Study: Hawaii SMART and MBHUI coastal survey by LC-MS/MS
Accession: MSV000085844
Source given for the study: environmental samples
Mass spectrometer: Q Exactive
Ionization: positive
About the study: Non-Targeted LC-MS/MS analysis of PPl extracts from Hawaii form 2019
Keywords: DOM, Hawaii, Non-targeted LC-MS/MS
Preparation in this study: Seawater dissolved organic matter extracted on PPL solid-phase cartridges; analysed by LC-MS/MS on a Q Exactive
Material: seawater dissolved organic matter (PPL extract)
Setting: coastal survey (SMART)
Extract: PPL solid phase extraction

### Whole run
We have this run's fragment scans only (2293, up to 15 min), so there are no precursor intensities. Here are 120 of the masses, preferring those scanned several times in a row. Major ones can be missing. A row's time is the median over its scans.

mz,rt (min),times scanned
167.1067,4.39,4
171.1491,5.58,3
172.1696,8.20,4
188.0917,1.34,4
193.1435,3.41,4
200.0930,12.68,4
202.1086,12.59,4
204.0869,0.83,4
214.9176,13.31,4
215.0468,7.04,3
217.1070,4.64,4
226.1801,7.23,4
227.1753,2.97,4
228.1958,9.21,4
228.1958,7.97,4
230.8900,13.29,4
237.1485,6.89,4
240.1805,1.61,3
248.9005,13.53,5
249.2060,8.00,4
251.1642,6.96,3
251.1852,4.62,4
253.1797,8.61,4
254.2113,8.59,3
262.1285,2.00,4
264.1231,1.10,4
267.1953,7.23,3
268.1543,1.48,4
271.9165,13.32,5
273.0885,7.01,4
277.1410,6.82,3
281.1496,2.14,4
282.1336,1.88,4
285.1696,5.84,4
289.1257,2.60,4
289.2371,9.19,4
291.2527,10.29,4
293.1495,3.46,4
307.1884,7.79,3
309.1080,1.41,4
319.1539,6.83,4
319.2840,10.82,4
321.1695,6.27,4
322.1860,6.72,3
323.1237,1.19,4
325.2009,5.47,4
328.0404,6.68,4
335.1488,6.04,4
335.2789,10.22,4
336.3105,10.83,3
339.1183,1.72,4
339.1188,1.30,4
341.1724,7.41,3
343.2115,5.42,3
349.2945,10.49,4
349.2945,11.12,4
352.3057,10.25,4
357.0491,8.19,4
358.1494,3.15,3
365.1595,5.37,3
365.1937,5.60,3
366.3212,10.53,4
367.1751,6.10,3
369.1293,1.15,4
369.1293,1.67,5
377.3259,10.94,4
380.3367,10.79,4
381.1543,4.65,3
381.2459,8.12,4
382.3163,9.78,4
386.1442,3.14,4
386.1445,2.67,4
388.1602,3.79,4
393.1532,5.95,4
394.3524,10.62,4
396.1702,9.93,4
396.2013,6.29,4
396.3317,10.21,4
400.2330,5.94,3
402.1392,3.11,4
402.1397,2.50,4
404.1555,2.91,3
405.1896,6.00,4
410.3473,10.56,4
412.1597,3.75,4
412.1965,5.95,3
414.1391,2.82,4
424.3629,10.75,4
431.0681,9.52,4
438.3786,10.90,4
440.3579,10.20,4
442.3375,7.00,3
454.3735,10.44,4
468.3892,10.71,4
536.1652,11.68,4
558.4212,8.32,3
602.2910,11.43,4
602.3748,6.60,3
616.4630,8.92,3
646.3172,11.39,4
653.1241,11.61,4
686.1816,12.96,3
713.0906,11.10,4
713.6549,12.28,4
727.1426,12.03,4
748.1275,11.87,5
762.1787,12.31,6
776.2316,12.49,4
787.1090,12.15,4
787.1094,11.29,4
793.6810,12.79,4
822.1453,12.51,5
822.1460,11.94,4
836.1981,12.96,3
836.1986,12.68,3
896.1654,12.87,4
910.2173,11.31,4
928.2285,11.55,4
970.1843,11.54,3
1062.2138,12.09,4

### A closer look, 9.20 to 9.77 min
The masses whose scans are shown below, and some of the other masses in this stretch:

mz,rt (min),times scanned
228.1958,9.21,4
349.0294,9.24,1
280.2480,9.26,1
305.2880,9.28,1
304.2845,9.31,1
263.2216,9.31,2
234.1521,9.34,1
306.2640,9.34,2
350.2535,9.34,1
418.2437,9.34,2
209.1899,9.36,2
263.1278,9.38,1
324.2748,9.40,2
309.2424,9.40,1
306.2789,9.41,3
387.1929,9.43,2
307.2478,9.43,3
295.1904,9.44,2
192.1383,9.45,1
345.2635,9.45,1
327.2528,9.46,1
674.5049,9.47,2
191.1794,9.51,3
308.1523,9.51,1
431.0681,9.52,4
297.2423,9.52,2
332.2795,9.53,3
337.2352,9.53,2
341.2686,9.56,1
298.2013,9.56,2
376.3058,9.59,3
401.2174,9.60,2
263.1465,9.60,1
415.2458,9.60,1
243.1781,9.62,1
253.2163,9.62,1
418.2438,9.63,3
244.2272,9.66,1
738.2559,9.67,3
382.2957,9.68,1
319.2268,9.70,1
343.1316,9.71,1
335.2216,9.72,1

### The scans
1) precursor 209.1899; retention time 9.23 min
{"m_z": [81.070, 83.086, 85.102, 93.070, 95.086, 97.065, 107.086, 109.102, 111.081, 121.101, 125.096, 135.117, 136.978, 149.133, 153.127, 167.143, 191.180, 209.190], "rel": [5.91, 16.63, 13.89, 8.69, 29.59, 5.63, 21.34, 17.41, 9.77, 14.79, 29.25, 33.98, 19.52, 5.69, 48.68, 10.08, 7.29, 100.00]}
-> Ion formula C14H25O+; adduct and structure open. Estimated probability 1.00.
Annotated peaks:
m/z 209.190 C14H25O+ (precursor)
m/z 191.180 C14H23+ (loss of H2O)
m/z 167.143 C11H19O+ (loss of C3H6)
m/z 153.127 C10H17O+ (loss of C4H8)
m/z 149.133 C11H17+ (loss of C3H8O)
m/z 135.117 C10H15+ (loss of C4H10O)
m/z 125.096 C8H13O+ (loss of C6H12)
m/z 121.101 C9H13+ (loss of C5H12O)
m/z 111.081 C7H11O+ (loss of C7H14)
m/z 109.102 C8H13+
m/z 107.086 C8H11+
m/z 97.065 C6H9O+
m/z 95.086 C7H11+
m/z 93.070 C7H9+
m/z 85.102 C6H13+
m/z 83.086 C6H11+
m/z 81.070 C6H9+

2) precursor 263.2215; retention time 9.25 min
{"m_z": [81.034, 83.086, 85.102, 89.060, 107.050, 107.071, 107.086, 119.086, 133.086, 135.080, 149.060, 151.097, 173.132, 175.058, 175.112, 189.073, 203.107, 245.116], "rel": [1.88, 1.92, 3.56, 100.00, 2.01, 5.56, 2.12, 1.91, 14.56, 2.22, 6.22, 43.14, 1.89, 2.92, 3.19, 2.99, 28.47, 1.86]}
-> Ion C14H31O4+, likely [M+H]+ of C14H30O4; structure open. Estimated probability 0.96. Likely class: Organooxygen compounds.
Candidates for C14H30O4 [M+H]+, with the chance of each:
2-[2-(2-octoxyethoxy)ethoxy]ethanol, CCCCCCCCOCCOCCOCCO, p=14%
none of these, p=86%
Annotated peaks:
m/z 151.097 C6H15O4+
m/z 107.071 C4H11O3+

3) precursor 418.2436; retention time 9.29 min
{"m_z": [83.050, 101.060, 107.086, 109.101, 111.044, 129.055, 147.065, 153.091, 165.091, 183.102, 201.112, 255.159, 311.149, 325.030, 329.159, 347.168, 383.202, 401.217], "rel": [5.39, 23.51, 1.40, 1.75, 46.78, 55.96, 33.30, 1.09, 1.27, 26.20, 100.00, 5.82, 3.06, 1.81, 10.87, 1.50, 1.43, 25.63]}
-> Level 3: C20H32O8 | [M+NH4]+ | (AA-BD)2 cylic or isomer | O=C1CCCCC(=O)OCCCCOC(=O)CCCCC(=O)OCCCCO1.
Annotated peaks:
m/z 401.217 C20H33O8+ (loss of NH3)
m/z 201.112 C10H17O4+
m/z 183.102 C10H15O3+
m/z 147.065 C6H11O4+
m/z 129.055 C6H9O3+
m/z 111.044 C6H7O2+
m/z 101.060 C5H9O2+
m/z 83.050 C5H7O+

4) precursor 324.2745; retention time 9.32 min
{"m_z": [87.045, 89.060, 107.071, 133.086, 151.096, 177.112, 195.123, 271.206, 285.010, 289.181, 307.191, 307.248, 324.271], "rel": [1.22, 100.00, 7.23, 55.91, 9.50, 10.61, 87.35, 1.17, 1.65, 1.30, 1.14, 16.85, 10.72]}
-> Likely CCCCCCCCOCCOCCOCCOCCO (C16H34O5, [M+NH4]+). Estimated probability 0.72. Likely class: Organooxygen compounds.
Candidates for C16H34O5 [M+NH4]+, with the chance of each:
CCCCCCCCOCCOCCOCCOCCO, p=72%
none of these, p=28%
Annotated peaks:
m/z 307.248 C16H35O5+ (loss of NH3)
m/z 195.123 C8H19O5+ (piece *OCCOCCOCCOCCO)
m/z 177.112 C8H17O4+ (piece *CCOCCOCCOCCO)
m/z 151.096 C6H15O4+ (piece *OCCOCCOCCO)
m/z 133.086 C6H13O3+ (piece *CCOCCOCCO)
m/z 107.071 C4H11O3+ (piece *OCCOCCO)
m/z 89.060 C4H9O2+ (piece *CCOCCO)

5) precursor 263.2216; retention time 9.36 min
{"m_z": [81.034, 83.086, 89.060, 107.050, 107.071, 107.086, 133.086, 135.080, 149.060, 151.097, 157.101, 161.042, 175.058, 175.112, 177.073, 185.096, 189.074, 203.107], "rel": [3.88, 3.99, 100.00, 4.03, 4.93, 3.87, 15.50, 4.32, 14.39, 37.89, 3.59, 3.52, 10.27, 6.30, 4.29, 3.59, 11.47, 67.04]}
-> Ion C14H31O4+, likely [M+H]+ of C14H30O4; structure open. Estimated probability 0.95. Likely class: Organooxygen compounds.
Candidates for C14H30O4 [M+H]+, with the chance of each:
2-[2-(2-octoxyethoxy)ethoxy]ethanol, CCCCCCCCOCCOCCOCCO, p=14%
none of these, p=86%
Annotated peaks:
m/z 151.097 C6H15O4+
m/z 107.071 C4H11O3+

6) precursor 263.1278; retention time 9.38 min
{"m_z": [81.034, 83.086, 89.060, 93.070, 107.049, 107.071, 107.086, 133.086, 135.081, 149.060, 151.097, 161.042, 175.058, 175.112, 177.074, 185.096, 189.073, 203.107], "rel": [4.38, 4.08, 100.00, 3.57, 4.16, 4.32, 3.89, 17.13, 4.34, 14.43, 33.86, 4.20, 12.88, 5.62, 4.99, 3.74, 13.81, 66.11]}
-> Ion formula C15H19O4+; adduct and structure open. Estimated probability 1.00.
Annotated peaks:
m/z 203.107 C13H15O2+ (loss of C2H4O2)
m/z 175.112 C12H15O+ (loss of C3H4O3)
m/z 149.060 C9H9O2+
m/z 135.081 C9H11O+
m/z 107.071 C4H11O3+
m/z 107.049 C7H7O+
m/z 83.086 C6H11+
m/z 81.034 C5H5O+

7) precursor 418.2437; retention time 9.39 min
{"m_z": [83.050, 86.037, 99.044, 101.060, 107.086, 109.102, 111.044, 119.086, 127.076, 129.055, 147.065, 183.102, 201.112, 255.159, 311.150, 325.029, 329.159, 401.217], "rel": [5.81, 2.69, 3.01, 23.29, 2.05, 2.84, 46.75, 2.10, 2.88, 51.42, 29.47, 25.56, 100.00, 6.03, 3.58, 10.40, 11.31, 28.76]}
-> Ion formula C20H36NO8+; adduct and structure open. Estimated probability 1.00.
Annotated peaks:
m/z 401.217 C20H33O8+ (loss of NH3)
m/z 329.159 C16H25O7+ (loss of C4H11NO)
m/z 201.112 C10H17O4+
m/z 183.102 C10H15O3+
m/z 147.065 C6H11O4+
m/z 129.055 C6H9O3+
m/z 111.044 C6H7O2+
m/z 101.060 C5H9O2+
m/z 83.050 C5H7O+

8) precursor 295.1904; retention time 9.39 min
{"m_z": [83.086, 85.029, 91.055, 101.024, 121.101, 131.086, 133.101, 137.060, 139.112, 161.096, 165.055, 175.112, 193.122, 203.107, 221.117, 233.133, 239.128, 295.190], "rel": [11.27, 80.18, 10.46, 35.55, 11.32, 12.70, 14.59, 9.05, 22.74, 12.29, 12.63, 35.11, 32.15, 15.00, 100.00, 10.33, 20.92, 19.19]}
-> Ion C17H27O4+, likely [M+H]+ of C17H26O4; structure open. Estimated probability 0.85.
Annotated peaks:
m/z 295.190 C17H27O4+ (precursor)
m/z 239.128 C13H19O4+ (loss of C4H8)
m/z 221.117 C13H17O3+ (loss of C4H10O)
m/z 193.122 C12H17O2+
m/z 175.112 C12H15O+
m/z 165.055 C9H9O3+
m/z 161.096 C11H13O+
m/z 139.112 C9H15O+
m/z 137.060 C8H9O2+
m/z 133.101 C10H13+
m/z 131.086 C10H11+
m/z 121.101 C9H13+
m/z 101.024 C4H5O3+
m/z 91.055 C7H7+
m/z 85.029 C4H5O2+
m/z 83.086 C6H11+

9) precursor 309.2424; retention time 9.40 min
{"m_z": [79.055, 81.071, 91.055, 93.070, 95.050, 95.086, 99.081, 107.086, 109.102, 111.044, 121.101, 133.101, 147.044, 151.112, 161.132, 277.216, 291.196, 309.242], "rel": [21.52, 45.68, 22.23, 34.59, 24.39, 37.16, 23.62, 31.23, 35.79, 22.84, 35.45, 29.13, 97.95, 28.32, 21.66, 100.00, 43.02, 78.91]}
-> Ion formula C19H33O3+; adduct and structure open. Estimated probability 1.00.
Annotated peaks:
m/z 309.242 C19H33O3+ (precursor)
m/z 277.216 C18H29O2+ (loss of CH4O)
m/z 161.132 C12H17+
m/z 151.112 C10H15O+
m/z 133.101 C10H13+
m/z 121.101 C9H13+
m/z 111.044 C6H7O2+
m/z 109.102 C8H13+
m/z 107.086 C8H11+
m/z 99.081 C6H11O+
m/z 95.086 C7H11+
m/z 95.050 C6H7O+
m/z 93.070 C7H9+
m/z 91.055 C7H7+
m/z 81.071 C6H9+
m/z 79.055 C6H7+

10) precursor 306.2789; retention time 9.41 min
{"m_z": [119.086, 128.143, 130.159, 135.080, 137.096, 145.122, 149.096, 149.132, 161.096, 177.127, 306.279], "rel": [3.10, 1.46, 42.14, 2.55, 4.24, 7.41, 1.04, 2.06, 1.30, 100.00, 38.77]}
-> Ion C20H36NO+, likely [M+H]+ of C20H35NO; structure open. Estimated probability 0.78. Likely class: Benzene and substituted derivatives.
Candidates for C20H35NO [M+H]+, with the chance of each:
2-tert-butyl-6-[(dibutylamino)methyl]-4-methylphenol, CCCCN(CCCC)Cc1cc(C)cc(C(C)(C)C)c1O, p=34%
2-tert-butyl-4-[(dibutylamino)methyl]-6-methylphenol, CCCCN(CCCC)Cc1cc(C)c(O)c(C(C)(C)C)c1, p=4%
none of these, p=62%
Annotated peaks:
m/z 306.279 C20H36NO+ (precursor)
m/z 177.127 C12H17O+
m/z 137.096 C9H13O+
m/z 130.159 C8H20N+

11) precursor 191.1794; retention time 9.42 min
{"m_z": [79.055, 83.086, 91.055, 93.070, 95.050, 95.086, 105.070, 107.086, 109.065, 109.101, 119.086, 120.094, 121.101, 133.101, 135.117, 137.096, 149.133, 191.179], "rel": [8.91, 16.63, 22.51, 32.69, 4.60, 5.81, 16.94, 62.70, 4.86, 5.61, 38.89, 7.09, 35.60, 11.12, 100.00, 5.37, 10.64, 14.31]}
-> Ion formula C14H23+; adduct and structure open. May be an in-source fragment. Estimated probability 1.00.
Annotated peaks:
m/z 191.179 C14H23+ (precursor)
m/z 149.133 C11H17+ (loss of C3H6)
m/z 135.117 C10H15+ (loss of C4H8)
m/z 133.101 C10H13+ (loss of C4H10)
m/z 121.101 C9H13+ (loss of C5H10)
m/z 119.086 C9H11+ (loss of C5H12)
m/z 109.101 C8H13+ (loss of C6H10)
m/z 107.086 C8H11+ (loss of C6H12)
m/z 105.070 C8H9+ (loss of C6H14)
m/z 95.086 C7H11+ (loss of C7H12)
m/z 93.070 C7H9+ (loss of C7H14)
m/z 91.055 C7H7+
m/z 83.086 C6H11+
m/z 79.055 C6H7+

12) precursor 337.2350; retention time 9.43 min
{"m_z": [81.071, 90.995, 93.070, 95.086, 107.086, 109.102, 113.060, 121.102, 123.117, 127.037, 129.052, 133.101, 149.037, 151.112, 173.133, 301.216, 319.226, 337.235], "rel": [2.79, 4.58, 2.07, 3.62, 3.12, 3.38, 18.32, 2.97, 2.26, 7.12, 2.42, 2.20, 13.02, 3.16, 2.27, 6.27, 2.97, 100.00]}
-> Ion C18H34NaO4+, likely [M+Na]+ of C18H34O4; structure open. Another ion of the same compound would help confirm this. Estimated probability 0.83.
Annotated peaks:
m/z 337.235 C18H34NaO4+ (precursor)
m/z 319.226 C18H32NaO3+ (loss of H2O)
m/z 173.133 C13H17+
m/z 151.112 C10H15O+
m/z 133.101 C10H13+
m/z 129.052 C4H10NaO3+
m/z 127.037 C4H8NaO3+
m/z 123.117 C9H15+
m/z 121.102 C9H13+
m/z 113.060 C6H9O2+
m/z 109.102 C8H13+
m/z 107.086 C8H11+
m/z 95.086 C7H11+
m/z 93.070 C7H9+
m/z 81.071 C6H9+

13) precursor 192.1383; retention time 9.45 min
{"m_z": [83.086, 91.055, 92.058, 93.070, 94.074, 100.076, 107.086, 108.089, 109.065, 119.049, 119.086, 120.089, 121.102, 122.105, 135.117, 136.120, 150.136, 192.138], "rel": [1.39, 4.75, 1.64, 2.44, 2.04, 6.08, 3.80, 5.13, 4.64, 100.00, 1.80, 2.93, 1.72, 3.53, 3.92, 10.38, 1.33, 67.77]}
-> Ion formula C12H18NO+; adduct and structure open. Estimated probability 1.00. Likely class: Benzene and substituted derivatives.
Annotated peaks:
m/z 192.138 C12H18NO+ (precursor)
m/z 119.049 C8H7O+ (loss of C4H11N)
m/z 109.065 C7H9O+ (loss of C5H9N)
m/z 100.076 C5H10NO+ (loss of C7H8)
m/z 91.055 C7H7+

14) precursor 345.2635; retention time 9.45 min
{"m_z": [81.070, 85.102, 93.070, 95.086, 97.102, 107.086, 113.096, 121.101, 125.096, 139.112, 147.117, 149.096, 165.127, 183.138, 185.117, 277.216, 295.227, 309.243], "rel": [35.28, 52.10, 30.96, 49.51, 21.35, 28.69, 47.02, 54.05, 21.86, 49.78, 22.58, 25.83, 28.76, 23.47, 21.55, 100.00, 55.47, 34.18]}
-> Tentatively the lipid FA 18:1;O3 methyl ester (C19H36O5, [M+H]+). Estimated probability 0.54.
Annotated peaks:
m/z 309.243 C19H33O3+ (loss of 2 H2O)
m/z 295.227 C18H31O3+
m/z 277.216 C18H29O2+
m/z 185.117 C10H17O3+
m/z 183.138 C11H19O2+
m/z 165.127 C11H17O+
m/z 149.096 C10H13O+
m/z 147.117 C11H15+
m/z 139.112 C9H15O+
m/z 125.096 C8H13O+
m/z 121.101 C9H13+
m/z 113.096 C7H13O+
m/z 107.086 C8H11+
m/z 97.102 C7H13+
m/z 95.086 C7H11+
m/z 93.070 C7H9+
m/z 85.102 C6H13+
m/z 81.070 C6H9+

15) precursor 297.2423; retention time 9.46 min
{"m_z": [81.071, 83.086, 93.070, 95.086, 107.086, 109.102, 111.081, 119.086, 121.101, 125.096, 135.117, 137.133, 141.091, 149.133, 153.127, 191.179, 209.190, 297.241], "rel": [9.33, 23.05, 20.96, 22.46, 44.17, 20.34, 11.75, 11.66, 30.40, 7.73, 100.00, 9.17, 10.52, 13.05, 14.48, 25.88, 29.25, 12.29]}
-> Ion formula C18H33O3+; adduct and structure open. Estimated probability 1.00.
Annotated peaks:
m/z 297.241 C18H33O3+ (precursor)
m/z 209.190 C14H25O+ (loss of C4H8O2)
m/z 191.179 C14H23+
m/z 153.127 C10H17O+
m/z 149.133 C11H17+
m/z 141.091 C8H13O2+
m/z 137.133 C10H17+
m/z 135.117 C10H15+
m/z 125.096 C8H13O+
m/z 121.101 C9H13+
m/z 119.086 C9H11+
m/z 111.081 C7H11O+
m/z 109.102 C8H13+
m/z 107.086 C8H11+
m/z 95.086 C7H11+
m/z 93.070 C7H9+
m/z 83.086 C6H11+
m/z 81.071 C6H9+

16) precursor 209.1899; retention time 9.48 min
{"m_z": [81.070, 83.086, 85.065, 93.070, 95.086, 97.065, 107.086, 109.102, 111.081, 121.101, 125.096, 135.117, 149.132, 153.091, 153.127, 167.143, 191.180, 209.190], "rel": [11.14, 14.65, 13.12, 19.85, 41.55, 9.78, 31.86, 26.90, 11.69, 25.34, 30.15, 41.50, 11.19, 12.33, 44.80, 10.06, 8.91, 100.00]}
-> Ion formula C14H25O+; adduct and structure open. Estimated probability 1.00.
Annotated peaks:
m/z 209.190 C14H25O+ (precursor)
m/z 191.180 C14H23+ (loss of H2O)
m/z 167.143 C11H19O+ (loss of C3H6)
m/z 153.127 C10H17O+ (loss of C4H8)
m/z 149.132 C11H17+ (loss of C3H8O)
m/z 135.117 C10H15+ (loss of C4H10O)
m/z 125.096 C8H13O+ (loss of C6H12)
m/z 121.101 C9H13+ (loss of C5H12O)
m/z 111.081 C7H11O+ (loss of C7H14)
m/z 109.102 C8H13+
m/z 107.086 C8H11+
m/z 97.065 C6H9O+
m/z 95.086 C7H11+
m/z 93.070 C7H9+
m/z 85.065 C5H9O+
m/z 83.086 C6H11+
m/z 81.070 C6H9+

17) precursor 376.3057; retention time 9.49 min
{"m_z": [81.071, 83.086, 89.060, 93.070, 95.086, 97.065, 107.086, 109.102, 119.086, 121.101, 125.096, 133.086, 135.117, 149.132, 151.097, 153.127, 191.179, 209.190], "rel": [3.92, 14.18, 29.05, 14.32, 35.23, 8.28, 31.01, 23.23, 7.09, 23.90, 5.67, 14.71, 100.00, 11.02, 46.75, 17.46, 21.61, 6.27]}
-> Ion C20H42NO5+, likely [M+NH4]+ of C20H38O5; structure open. Estimated probability 0.89.
Annotated peaks:
m/z 191.179 C14H23+
m/z 153.127 C10H17O+
m/z 151.097 C6H15O4+
m/z 149.132 C11H17+
m/z 135.117 C10H15+
m/z 125.096 C8H13O+
m/z 121.101 C9H13+
m/z 119.086 C9H11+
m/z 109.102 C8H13+
m/z 107.086 C8H11+
m/z 97.065 C6H9O+
m/z 95.086 C7H11+
m/z 93.070 C7H9+
m/z 83.086 C6H11+

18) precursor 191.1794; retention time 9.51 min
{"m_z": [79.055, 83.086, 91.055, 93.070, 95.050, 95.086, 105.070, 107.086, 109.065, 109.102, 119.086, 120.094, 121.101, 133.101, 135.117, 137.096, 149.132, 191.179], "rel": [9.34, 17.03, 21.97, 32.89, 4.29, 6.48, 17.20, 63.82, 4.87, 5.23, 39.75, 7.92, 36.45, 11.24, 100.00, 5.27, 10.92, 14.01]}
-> Ion formula C14H23+; adduct and structure open. May be an in-source fragment. Estimated probability 1.00.
Annotated peaks:
m/z 191.179 C14H23+ (precursor)
m/z 149.132 C11H17+ (loss of C3H6)
m/z 135.117 C10H15+ (loss of C4H8)
m/z 133.101 C10H13+ (loss of C4H10)
m/z 121.101 C9H13+ (loss of C5H10)
m/z 119.086 C9H11+ (loss of C5H12)
m/z 109.102 C8H13+ (loss of C6H10)
m/z 107.086 C8H11+ (loss of C6H12)
m/z 105.070 C8H9+ (loss of C6H14)
m/z 95.086 C7H11+ (loss of C7H12)
m/z 93.070 C7H9+ (loss of C7H14)
m/z 91.055 C7H7+
m/z 83.086 C6H11+
m/z 79.055 C6H7+

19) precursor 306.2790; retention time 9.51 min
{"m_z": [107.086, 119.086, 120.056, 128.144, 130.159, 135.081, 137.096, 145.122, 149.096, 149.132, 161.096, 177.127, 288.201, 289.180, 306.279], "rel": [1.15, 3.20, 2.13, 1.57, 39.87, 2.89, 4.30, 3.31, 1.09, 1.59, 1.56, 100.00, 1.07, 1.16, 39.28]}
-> Ion C20H36NO+, likely [M+H]+ of C20H35NO; structure open. Estimated probability 0.78. Likely class: Benzene and substituted derivatives.
Candidates for C20H35NO [M+H]+, with the chance of each:
2-tert-butyl-6-[(dibutylamino)methyl]-4-methylphenol, CCCCN(CCCC)Cc1cc(C)cc(C(C)(C)C)c1O, p=34%
2-tert-butyl-4-[(dibutylamino)methyl]-6-methylphenol, CCCCN(CCCC)Cc1cc(C)c(O)c(C(C)(C)C)c1, p=4%
none of these, p=62%
Annotated peaks:
m/z 306.279 C20H36NO+ (precursor)
m/z 177.127 C12H17O+
m/z 137.096 C9H13O+
m/z 130.159 C8H20N+

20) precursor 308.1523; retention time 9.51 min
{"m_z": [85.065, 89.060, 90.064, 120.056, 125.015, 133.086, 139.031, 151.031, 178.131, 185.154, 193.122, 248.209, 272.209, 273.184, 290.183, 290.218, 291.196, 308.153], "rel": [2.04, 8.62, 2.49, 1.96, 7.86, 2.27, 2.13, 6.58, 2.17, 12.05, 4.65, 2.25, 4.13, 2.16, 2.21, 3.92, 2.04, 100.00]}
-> [M+H]+ of C16H22ClN3O: Tebuconazole, CC(C)(C)C(O)(CCc1ccc(Cl)cc1)Cn1cncn1, or an isomer much like it. Estimated probability 0.91.
Candidates for C16H22ClN3O [M+H]+, with the chance of each:
Tebuconazole, CC(C)(C)C(O)(CCc1ccc(Cl)cc1)Cn1cncn1, p=25%
none of these, p=75%
Annotated peaks:
m/z 308.153 C16H23ClN3O+ (precursor)
m/z 273.184 C16H23N3O+•
m/z 193.122 C10H15N3O+•
m/z 151.031 C9H8Cl+
m/z 139.031 C8H8Cl+
m/z 125.015 C7H6Cl+
m/z 120.056 C6H6N3+
m/z 85.065 C5H9O+

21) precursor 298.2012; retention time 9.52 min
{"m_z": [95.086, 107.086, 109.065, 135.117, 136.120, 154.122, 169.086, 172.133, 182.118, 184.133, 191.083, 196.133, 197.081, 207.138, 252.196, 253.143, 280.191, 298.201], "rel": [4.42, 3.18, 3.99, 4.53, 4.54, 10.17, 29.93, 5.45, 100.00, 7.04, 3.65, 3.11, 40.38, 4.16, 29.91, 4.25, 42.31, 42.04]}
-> Ion formula C16H28NO4+; adduct and structure open. Estimated probability 0.99.
Annotated peaks:
m/z 298.201 C16H28NO4+ (precursor)
m/z 280.191 C16H26NO3+ (loss of H2O)
m/z 253.143 C14H21O4+ (loss of C2H7N)
m/z 252.196 C15H26NO2+ (loss of CH2O2)
m/z 207.138 C13H19O2+ (loss of C3H9NO2)
m/z 197.081 C10H13O4+
m/z 184.133 C10H18NO2+
m/z 182.118 C10H16NO2+
m/z 172.133 C9H18NO2+
m/z 169.086 C9H13O3+
m/z 154.122 C9H16NO+
m/z 135.117 C10H15+
m/z 95.086 C7H11+

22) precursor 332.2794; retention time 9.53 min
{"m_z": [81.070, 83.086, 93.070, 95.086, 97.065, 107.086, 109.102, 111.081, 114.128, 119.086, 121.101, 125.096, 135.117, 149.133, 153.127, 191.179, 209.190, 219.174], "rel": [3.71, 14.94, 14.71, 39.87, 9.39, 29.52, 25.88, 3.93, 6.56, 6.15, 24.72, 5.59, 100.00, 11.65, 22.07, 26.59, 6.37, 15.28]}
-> Appears at about the same time as scan 12, and the two masses fit one molecule, C18H34O4, as [M+Na]+ there and [M+NH4]+ here. So this ion is probably C18H38NO4+.
Candidates for C18H34O4 [M+NH4]+, with the chance of each:
CC(C)CC(C)(C#CC(C)(CC(C)C)OCCO)OCCO, p=29%
none of these, p=71%
Annotated peaks:
m/z 219.174 C15H23O+
m/z 153.127 C10H17O+
m/z 149.133 C11H17+
m/z 135.117 C10H15+
m/z 125.096 C8H13O+
m/z 121.101 C9H13+
m/z 119.086 C9H11+
m/z 109.102 C8H13+
m/z 107.086 C8H11+
m/z 97.065 C6H9O+
m/z 95.086 C7H11+
m/z 93.070 C7H9+
m/z 83.086 C6H11+

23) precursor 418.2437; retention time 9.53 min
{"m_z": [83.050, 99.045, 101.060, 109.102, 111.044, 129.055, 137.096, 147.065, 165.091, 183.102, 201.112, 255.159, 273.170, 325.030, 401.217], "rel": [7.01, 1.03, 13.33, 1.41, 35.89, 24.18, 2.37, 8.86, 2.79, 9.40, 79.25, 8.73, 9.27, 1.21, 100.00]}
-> Ion formula C20H36NO8+; adduct and structure open. Estimated probability 1.00. Likely class: Carboxylic acids and derivatives.
Annotated peaks:
m/z 401.217 C20H33O8+ (loss of NH3)
m/z 273.170 C14H25O5+
m/z 255.159 C14H23O4+
m/z 201.112 C10H17O4+
m/z 183.102 C10H15O3+
m/z 147.065 C6H11O4+
m/z 129.055 C6H9O3+
m/z 111.044 C6H7O2+
m/z 101.060 C5H9O2+
m/z 83.050 C5H7O+

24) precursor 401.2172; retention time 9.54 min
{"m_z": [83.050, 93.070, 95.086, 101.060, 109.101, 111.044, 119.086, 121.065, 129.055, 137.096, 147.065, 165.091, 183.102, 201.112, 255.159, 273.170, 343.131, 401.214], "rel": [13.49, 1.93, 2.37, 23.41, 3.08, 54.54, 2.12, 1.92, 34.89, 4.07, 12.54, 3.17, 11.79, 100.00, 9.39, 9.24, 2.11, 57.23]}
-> The ion at 201.112 would be the monomer if this is a proton-bound dimer. Candidate ion formulas, none certain: C20H33O8+ 0.85. Top candidate: [M+H]+ of C20H32O8. Assuming C20H33O8+: fragment formulas: 273.170 C14H25O5+, 201.112 C10H17O4+, 183.102 C10H15O3+, 147.065 C6H11O4+, 137.096 C9H13O+, 129.055 C6H9O3+, 111.044 C6H7O2+, 101.060 C5H9O2+, 83.050 C5H7O+.

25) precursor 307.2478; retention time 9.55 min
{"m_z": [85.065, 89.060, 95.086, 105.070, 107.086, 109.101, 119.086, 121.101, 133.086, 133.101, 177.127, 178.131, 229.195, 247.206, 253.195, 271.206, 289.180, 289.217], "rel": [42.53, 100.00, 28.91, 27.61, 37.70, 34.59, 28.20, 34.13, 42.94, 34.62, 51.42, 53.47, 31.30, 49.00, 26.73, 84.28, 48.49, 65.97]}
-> This mass peaks at the same time as that of scan 4, and together they fit one molecule, C16H34O5, as [M+NH4]+ there and [M+H]+ here. That would make the ion C16H35O5+.
Candidates for C16H34O5 [M+H]+, with the chance of each:
CCCCCCCCOCCOCCOCCOCCO, p=23%
none of these, p=77%
Annotated peaks:
m/z 133.101 C10H13+
m/z 133.086 C6H13O3+
m/z 121.101 C9H13+
m/z 119.086 C9H11+
m/z 109.101 C8H13+
m/z 107.086 C8H11+
m/z 105.070 C8H9+
m/z 95.086 C7H11+
m/z 89.060 C4H9O2+
m/z 85.065 C5H9O+

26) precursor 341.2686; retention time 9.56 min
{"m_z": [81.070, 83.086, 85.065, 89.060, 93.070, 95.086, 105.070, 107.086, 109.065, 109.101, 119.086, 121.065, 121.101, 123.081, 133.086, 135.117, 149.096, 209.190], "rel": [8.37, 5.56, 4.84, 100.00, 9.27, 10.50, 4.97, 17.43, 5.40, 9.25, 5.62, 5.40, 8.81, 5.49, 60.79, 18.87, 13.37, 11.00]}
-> Comes out with scan 17, and the two masses fit one molecule, C20H38O5, as [M+NH4]+ there and [M+H-H2O]+ here. The ion is then C20H37O4+.
Annotated peaks:
m/z 209.190 C14H25O+
m/z 149.096 C10H13O+
m/z 135.117 C10H15+
m/z 123.081 C8H11O+
m/z 121.101 C9H13+
m/z 121.065 C8H9O+
m/z 119.086 C9H11+
m/z 109.101 C8H13+
m/z 109.065 C7H9O+
m/z 107.086 C8H11+
m/z 105.070 C8H9+
m/z 95.086 C7H11+
m/z 93.070 C7H9+
m/z 85.065 C5H9O+
m/z 83.086 C6H11+
m/z 81.070 C6H9+

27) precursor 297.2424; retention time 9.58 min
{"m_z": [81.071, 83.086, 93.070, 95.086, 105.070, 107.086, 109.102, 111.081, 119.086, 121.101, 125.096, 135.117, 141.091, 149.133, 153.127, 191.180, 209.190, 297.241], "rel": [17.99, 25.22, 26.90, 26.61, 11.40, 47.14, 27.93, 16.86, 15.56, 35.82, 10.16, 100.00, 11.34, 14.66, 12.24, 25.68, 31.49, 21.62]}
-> Ion formula C18H33O3+; adduct and structure open. Estimated probability 1.00.
Annotated peaks:
m/z 297.241 C18H33O3+ (precursor)
m/z 209.190 C14H25O+ (loss of C4H8O2)
m/z 191.180 C14H23+
m/z 153.127 C10H17O+
m/z 149.133 C11H17+
m/z 141.091 C8H13O2+
m/z 135.117 C10H15+
m/z 125.096 C8H13O+
m/z 121.101 C9H13+
m/z 119.086 C9H11+
m/z 111.081 C7H11O+
m/z 109.102 C8H13+
m/z 107.086 C8H11+
m/z 105.070 C8H9+
m/z 95.086 C7H11+
m/z 93.070 C7H9+
m/z 83.086 C6H11+
m/z 81.071 C6H9+

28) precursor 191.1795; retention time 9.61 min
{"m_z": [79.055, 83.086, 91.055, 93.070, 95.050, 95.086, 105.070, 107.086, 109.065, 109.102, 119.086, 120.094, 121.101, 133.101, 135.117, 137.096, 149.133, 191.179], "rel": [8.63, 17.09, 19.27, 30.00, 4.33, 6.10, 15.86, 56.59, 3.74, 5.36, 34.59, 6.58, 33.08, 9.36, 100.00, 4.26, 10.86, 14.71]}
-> Ion formula C14H23+; adduct and structure open. May be an in-source fragment. Estimated probability 1.00.
Annotated peaks:
m/z 191.179 C14H23+ (precursor)
m/z 149.133 C11H17+ (loss of C3H6)
m/z 135.117 C10H15+ (loss of C4H8)
m/z 133.101 C10H13+ (loss of C4H10)
m/z 121.101 C9H13+ (loss of C5H10)
m/z 119.086 C9H11+ (loss of C5H12)
m/z 109.102 C8H13+ (loss of C6H10)
m/z 107.086 C8H11+ (loss of C6H12)
m/z 105.070 C8H9+ (loss of C6H14)
m/z 95.086 C7H11+ (loss of C7H12)
m/z 93.070 C7H9+ (loss of C7H14)
m/z 91.055 C7H7+
m/z 83.086 C6H11+
m/z 79.055 C6H7+

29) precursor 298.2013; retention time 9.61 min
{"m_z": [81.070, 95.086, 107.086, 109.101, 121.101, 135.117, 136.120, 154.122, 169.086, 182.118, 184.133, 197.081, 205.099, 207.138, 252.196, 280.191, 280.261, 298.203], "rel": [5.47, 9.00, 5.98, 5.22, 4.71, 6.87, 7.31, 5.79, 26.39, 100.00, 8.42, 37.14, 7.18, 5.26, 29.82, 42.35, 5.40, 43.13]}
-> Ion formula C16H28NO4+; adduct and structure open. Estimated probability 0.99.
Annotated peaks:
m/z 298.203 C16H28NO4+ (precursor)
m/z 280.191 C16H26NO3+ (loss of H2O)
m/z 252.196 C15H26NO2+ (loss of CH2O2)
m/z 207.138 C13H19O2+ (loss of C3H9NO2)
m/z 197.081 C10H13O4+
m/z 184.133 C10H18NO2+
m/z 182.118 C10H16NO2+
m/z 169.086 C9H13O3+
m/z 154.122 C9H16NO+
m/z 135.117 C10H15+
m/z 121.101 C9H13+
m/z 109.101 C8H13+
m/z 107.086 C8H11+
m/z 95.086 C7H11+
m/z 81.070 C6H9+

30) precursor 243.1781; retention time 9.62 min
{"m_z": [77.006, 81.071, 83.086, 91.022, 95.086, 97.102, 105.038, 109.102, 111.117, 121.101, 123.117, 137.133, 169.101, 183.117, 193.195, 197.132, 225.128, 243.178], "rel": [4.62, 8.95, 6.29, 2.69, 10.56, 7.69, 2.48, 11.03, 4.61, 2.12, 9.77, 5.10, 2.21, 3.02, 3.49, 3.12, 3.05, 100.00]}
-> Ion C14H27OS+, likely [M+H]+ of C14H26OS; structure open. Estimated probability 0.76.
Annotated peaks:
m/z 243.178 C14H27OS+ (precursor)
m/z 193.195 C14H25+ (loss of H2OS)
m/z 137.133 C10H17+
m/z 123.117 C9H15+
m/z 121.101 C9H13+
m/z 111.117 C8H15+
m/z 109.102 C8H13+
m/z 105.038 C4H9OS+
m/z 97.102 C7H13+
m/z 95.086 C7H11+
m/z 91.022 C3H7OS+
m/z 83.086 C6H11+
m/z 81.071 C6H9+
m/z 77.006 C2H5OS+

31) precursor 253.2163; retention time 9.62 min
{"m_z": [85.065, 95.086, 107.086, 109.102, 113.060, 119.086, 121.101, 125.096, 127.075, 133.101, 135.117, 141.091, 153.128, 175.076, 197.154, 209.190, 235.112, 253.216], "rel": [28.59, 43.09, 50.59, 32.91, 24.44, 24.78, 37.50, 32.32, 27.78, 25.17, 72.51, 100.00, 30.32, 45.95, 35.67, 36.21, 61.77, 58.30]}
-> Best ion formula, uncertain: C16H29O2+. Estimated probability 0.75.
Annotated peaks:
m/z 253.216 C16H29O2+ (precursor)
m/z 209.190 C14H25O+ (loss of C2H4O)
m/z 197.154 C12H21O2+ (loss of C4H8)
m/z 153.128 C10H17O+
m/z 141.091 C8H13O2+
m/z 135.117 C10H15+
m/z 133.101 C10H13+
m/z 127.075 C7H11O2+
m/z 125.096 C8H13O+
m/z 121.101 C9H13+
m/z 119.086 C9H11+
m/z 113.060 C6H9O2+
m/z 109.102 C8H13+
m/z 107.086 C8H11+
m/z 95.086 C7H11+
m/z 85.065 C5H9O+

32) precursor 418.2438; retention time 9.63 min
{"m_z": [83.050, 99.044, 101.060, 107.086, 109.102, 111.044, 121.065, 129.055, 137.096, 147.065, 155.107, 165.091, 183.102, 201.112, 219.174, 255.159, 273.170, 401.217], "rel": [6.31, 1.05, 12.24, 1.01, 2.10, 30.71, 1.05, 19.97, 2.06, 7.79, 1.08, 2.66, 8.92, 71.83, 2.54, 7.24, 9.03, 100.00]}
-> Ion formula C20H36NO8+; adduct and structure open. Estimated probability 1.00. Likely class: Carboxylic acids and derivatives.
Annotated peaks:
m/z 401.217 C20H33O8+ (loss of NH3)
m/z 273.170 C14H25O5+
m/z 255.159 C14H23O4+
m/z 201.112 C10H17O4+
m/z 183.102 C10H15O3+
m/z 147.065 C6H11O4+
m/z 129.055 C6H9O3+
m/z 111.044 C6H7O2+
m/z 101.060 C5H9O2+
m/z 83.050 C5H7O+

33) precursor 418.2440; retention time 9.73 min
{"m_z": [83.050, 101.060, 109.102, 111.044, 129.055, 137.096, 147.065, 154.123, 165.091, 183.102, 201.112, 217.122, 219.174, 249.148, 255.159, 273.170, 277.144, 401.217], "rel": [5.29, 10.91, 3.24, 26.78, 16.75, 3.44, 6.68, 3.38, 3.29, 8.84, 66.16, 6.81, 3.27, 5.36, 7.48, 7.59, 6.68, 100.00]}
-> Ion formula C20H36NO8+; adduct and structure open. Estimated probability 1.00.
Annotated peaks:
m/z 401.217 C20H33O8+ (loss of NH3)
m/z 273.170 C14H25O5+
m/z 255.159 C14H23O4+
m/z 217.122 C14H17O2+
m/z 201.112 C10H17O4+
m/z 183.102 C10H15O3+
m/z 147.065 C6H11O4+
m/z 129.055 C6H9O3+
m/z 111.044 C6H7O2+
m/z 101.060 C5H9O2+
m/z 83.050 C5H7O+

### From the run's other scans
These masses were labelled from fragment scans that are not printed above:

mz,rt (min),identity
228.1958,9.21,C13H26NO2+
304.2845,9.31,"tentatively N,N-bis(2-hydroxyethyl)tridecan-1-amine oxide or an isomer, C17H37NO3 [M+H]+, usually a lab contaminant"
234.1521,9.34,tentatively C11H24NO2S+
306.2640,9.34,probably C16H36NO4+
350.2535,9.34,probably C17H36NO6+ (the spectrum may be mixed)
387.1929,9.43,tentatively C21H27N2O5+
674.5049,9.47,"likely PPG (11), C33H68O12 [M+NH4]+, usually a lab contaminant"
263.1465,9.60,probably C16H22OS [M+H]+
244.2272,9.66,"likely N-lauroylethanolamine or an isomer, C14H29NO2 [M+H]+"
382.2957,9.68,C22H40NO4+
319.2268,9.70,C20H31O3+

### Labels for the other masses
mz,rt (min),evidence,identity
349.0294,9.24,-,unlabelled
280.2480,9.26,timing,probably [M+NH4]+ of the molecule that gives 263.2216 (C14H30O4)
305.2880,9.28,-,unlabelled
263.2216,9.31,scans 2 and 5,probably C14H30O4 [M+H]+
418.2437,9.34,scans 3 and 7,"tentatively (AA-BD)2 cylic or an isomer, C20H32O8 [M+NH4]+, usually a lab contaminant"
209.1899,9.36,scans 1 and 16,C14H25O+
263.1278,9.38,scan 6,C15H19O4+
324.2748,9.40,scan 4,"likely CCCCCCCCOCCOCCOCCOCCO, C16H34O5 [M+NH4]+, usually a lab contaminant"
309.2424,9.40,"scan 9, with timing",probably [M+H-2H2O]+ of the molecule that gives 345.2635 (tentatively FA 18:1;O3 methyl ester)
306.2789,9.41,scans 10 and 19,probably C20H35NO [M+H]+
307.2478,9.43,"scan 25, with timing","probably [M+H]+ of the molecule that gives 324.2748 (likely CCCCCCCCOCCOCCOCCOCCO), usually a lab contaminant"
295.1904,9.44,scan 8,probably C17H26O4 [M+H]+
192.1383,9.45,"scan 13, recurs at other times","C12H18NO+ (perhaps background, or a peak's tail)"
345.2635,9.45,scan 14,"tentatively FA 18:1;O3 methyl ester, C19H36O5 [M+H]+"
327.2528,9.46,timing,probably [M+H-H2O]+ of the molecule that gives 345.2635 (tentatively FA 18:1;O3 methyl ester)
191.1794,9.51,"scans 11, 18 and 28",C14H23+
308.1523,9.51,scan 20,"Tebuconazole or an isomer, C16H22ClN3O [M+H]+"
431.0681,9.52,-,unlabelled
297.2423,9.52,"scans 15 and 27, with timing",probably [M+H-H2O]+ of the molecule that gives 332.2795 (C18H34O4)
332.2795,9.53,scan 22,probably C18H34O4 [M+NH4]+
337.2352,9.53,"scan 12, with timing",probably [M+Na]+ of the molecule that gives 332.2795 (C18H34O4)
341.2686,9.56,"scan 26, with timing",probably [M+H-H2O]+ of the molecule that gives 376.3058 (C20H38O5)
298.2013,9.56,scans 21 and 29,C16H28NO4+
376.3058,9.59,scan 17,probably C20H38O5 [M+NH4]+
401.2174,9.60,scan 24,unlabelled
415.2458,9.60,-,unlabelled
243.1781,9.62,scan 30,probably C14H26OS [M+H]+
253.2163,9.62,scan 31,tentatively C16H29O2+
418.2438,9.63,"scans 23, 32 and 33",C20H36NO8+
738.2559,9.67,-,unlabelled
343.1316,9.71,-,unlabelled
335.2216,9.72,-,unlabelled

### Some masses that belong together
- At 9.31 min, 2 masses probably come from one molecule, C14H30O4: 263.2216 [M+H]+ and 280.2480 [M+NH4]+.
- At 9.40 min, 2 masses probably come from one molecule, likely CCCCCCCCOCCOCCOCCOCCO (C16H34O5), usually a lab contaminant: 324.2748 [M+NH4]+ and 307.2478 [M+H]+.
- At 9.45 min, 3 masses probably come from one molecule, tentatively FA 18:1;O3 methyl ester (C19H36O5): 345.2635 [M+H]+, 327.2528 [M+H-H2O]+ and 309.2424 [M+H-2H2O]+.
- At 9.53 min, 3 masses probably come from one molecule, C18H34O4: 332.2795 [M+NH4]+, 337.2352 [M+Na]+ and 297.2423 [M+H-H2O]+.
- At 9.59 min, 2 masses probably come from one molecule, C20H38O5: 376.3058 [M+NH4]+ and 341.2686 [M+H-H2O]+.